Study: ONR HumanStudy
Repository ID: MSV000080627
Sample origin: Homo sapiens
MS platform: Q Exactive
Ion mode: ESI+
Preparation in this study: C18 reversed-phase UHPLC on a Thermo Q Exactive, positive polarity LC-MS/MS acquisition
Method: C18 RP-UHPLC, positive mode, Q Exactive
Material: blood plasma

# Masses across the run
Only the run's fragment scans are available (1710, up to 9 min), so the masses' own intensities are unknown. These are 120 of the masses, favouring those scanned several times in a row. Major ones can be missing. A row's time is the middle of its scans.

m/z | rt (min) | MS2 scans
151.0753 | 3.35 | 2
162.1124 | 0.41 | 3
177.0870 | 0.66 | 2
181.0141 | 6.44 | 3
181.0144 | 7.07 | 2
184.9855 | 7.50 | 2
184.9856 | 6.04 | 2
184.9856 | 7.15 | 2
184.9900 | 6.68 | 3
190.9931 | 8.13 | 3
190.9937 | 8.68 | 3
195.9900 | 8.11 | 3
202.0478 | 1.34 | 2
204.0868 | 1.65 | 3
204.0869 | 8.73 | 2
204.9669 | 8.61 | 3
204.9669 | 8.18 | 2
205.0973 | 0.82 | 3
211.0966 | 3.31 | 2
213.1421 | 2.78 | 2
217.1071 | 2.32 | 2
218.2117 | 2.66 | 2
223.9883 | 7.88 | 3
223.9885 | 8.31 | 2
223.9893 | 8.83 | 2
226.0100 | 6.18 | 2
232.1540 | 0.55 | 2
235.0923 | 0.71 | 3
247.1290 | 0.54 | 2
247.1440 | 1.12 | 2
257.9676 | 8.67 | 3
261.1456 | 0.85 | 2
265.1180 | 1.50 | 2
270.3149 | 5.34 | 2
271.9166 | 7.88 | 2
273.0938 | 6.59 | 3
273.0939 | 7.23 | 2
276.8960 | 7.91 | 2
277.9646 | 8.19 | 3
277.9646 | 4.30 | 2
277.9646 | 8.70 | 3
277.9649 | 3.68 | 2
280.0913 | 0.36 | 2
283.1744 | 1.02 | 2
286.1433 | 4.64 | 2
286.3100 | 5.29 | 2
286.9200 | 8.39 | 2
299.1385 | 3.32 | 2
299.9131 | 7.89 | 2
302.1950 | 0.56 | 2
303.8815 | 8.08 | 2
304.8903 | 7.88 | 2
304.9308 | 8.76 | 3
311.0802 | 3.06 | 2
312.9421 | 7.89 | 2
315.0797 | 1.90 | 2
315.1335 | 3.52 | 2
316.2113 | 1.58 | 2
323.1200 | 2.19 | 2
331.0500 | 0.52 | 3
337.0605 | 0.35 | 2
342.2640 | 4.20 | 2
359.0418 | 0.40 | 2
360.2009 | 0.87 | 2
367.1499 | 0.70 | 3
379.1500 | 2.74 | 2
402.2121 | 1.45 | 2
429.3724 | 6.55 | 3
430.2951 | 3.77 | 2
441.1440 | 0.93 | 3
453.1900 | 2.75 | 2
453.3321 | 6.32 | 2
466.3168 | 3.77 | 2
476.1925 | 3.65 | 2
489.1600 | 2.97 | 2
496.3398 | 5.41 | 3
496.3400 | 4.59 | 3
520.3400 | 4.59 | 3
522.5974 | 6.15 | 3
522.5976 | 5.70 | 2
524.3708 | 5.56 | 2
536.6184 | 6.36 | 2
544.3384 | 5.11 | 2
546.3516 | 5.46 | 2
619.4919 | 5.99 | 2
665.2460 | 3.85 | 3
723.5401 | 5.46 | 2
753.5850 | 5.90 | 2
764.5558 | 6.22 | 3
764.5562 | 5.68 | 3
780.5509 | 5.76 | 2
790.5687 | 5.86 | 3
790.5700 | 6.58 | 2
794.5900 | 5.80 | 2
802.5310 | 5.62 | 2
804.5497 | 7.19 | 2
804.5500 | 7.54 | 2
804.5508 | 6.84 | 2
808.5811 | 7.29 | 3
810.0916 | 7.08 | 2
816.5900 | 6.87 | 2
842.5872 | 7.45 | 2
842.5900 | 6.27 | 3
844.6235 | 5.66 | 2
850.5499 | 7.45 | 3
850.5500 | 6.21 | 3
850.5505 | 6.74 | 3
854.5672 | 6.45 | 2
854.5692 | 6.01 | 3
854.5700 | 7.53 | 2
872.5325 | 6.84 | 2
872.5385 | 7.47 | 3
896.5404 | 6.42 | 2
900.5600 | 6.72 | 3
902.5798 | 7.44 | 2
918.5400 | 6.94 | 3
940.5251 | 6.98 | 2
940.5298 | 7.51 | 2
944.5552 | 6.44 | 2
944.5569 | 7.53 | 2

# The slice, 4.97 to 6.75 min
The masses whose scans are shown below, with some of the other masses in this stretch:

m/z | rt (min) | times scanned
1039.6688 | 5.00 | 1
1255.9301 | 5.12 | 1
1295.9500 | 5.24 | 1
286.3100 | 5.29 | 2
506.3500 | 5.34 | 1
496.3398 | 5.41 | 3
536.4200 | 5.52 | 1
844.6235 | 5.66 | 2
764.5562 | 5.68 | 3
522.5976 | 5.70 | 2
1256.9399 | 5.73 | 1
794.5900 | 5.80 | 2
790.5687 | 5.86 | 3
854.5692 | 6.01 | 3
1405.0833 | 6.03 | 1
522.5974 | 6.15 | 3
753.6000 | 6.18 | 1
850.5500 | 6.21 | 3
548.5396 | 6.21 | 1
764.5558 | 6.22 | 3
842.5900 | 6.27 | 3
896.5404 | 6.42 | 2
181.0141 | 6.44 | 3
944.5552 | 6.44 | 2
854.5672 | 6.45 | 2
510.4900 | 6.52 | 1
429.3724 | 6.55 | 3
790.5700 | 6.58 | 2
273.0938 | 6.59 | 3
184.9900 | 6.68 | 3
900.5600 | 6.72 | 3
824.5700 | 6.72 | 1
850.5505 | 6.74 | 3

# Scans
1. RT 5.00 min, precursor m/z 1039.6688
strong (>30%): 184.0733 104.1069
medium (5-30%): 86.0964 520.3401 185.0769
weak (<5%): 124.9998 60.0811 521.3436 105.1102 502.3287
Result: Best ion formula, uncertain: C52H101N2O14P2+.
Annotated peaks: 60.0811: C3H10N+; 86.0964: C5H12N+; 104.1069: C5H14NO+; 124.9998: C2H6O4P+; 184.0733: C5H15NO4P+

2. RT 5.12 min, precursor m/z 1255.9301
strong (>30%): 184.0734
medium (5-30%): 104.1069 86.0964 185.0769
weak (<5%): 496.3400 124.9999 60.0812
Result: Low-mass fragments fit 104.1069 C5H14NO+, 86.0964 C5H12N+. Possible markers: 104.1069 (choline).

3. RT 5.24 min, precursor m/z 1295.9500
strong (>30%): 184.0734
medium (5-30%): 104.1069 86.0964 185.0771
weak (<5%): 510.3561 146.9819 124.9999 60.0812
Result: Low-mass fragments fit 104.1069 C5H14NO+, 86.0964 C5H12N+. Possible markers: 104.1069 (choline).

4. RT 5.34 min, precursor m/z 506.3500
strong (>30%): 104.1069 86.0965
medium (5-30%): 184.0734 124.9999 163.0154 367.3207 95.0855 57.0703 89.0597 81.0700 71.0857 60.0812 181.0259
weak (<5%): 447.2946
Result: Low-mass fragments fit 104.1069 C5H14NO+, 95.0855 C7H11+, 89.0597 C4H9O2+, 86.0965 C5H12N+, 81.0700 C6H9+, 71.0857 C5H11+, 60.0812 C3H10N+, 57.0703 C4H9+. Possible markers: 104.1069 (choline).

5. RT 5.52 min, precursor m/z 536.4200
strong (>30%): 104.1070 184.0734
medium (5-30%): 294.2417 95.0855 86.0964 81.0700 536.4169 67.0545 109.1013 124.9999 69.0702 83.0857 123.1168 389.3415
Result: Low-mass fragments fit 123.1168 C9H15+, 109.1013 C8H13+, 104.1070 C5H14NO+, 95.0855 C7H11+, 86.0964 C5H12N+, 83.0857 C6H11+, 81.0700 C6H9+, 69.0702 C5H9+, 67.0545 C5H7+. Possible markers: 104.1070 (choline).

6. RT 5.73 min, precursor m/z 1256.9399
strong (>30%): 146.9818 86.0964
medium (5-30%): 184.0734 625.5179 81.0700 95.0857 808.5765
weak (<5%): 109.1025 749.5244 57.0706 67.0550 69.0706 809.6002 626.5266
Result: Low-mass fragments fit 95.0857 C7H11+, 86.0964 C5H12N+, 81.0700 C6H9+.

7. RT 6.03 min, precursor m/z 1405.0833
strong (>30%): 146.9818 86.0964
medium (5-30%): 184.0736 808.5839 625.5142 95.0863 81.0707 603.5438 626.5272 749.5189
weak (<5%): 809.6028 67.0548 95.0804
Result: Low-mass fragments fit 95.0863 C7H11+, 86.0964 C5H12N+, 81.0707 C6H9+.

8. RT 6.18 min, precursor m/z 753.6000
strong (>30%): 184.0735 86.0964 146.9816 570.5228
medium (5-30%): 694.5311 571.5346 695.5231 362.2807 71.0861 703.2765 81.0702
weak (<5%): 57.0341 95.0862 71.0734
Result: Low-mass fragments fit 86.0964 C5H12N+, 81.0702 C6H9+, 71.0861 C5H11+.

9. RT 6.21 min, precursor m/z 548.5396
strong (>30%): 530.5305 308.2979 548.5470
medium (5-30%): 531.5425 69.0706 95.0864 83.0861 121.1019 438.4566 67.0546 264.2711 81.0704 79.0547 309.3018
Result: Best ion formula, uncertain: C36H70NO2+.
Annotated peaks: 67.0546: C5H7+; 69.0706: C5H9+; 79.0547: C6H7+; 81.0704: C6H9+; 83.0861: C6H11+; 95.0864: C7H11+; 121.1019: C9H13+; 530.5305: C36H68NO+

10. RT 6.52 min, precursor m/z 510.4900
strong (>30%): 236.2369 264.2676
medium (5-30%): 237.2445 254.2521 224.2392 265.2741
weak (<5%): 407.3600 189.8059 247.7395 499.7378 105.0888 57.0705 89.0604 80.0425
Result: Likely the lipid Cer 32:1;O2 (C32H63NO3, [M+H]+).
Annotated peaks: 236.2369: C16H30N+; 264.2676: C18H34N+

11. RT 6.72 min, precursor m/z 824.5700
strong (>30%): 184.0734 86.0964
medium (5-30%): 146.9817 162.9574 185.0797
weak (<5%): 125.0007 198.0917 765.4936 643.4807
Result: Tentatively the lipid PC 38:6;O (C46H80NO9P, [M+H]+). The selected precursor is its M+2 isotope peak.

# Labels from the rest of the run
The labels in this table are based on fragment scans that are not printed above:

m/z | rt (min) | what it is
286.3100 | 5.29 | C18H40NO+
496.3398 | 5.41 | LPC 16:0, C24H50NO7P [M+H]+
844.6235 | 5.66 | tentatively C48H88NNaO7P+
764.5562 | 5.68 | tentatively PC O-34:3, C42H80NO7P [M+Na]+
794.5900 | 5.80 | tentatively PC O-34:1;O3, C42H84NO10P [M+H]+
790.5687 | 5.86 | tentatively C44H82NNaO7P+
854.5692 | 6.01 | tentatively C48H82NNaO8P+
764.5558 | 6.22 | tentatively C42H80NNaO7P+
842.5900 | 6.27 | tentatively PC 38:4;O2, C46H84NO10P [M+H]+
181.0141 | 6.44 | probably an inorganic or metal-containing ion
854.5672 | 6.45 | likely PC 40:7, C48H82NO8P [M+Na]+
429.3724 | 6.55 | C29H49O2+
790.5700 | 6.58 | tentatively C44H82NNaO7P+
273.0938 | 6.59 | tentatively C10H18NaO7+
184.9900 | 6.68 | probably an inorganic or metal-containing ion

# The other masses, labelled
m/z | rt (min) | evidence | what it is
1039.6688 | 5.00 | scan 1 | tentatively C52H101N2O14P2+
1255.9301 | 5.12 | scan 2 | no label
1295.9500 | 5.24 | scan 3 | no label
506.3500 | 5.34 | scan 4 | no label
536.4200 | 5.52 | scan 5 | no label
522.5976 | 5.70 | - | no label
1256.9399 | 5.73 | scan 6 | no label
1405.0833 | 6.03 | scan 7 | no label
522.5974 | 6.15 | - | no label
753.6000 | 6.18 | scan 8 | no label
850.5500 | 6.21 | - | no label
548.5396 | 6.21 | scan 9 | tentatively C36H70NO2+
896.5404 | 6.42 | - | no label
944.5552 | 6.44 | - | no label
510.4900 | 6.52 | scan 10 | likely Cer 32:1;O2, C32H63NO3 [M+H]+
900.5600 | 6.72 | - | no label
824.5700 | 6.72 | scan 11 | perhaps an isotope peak of C46H81NO9P+
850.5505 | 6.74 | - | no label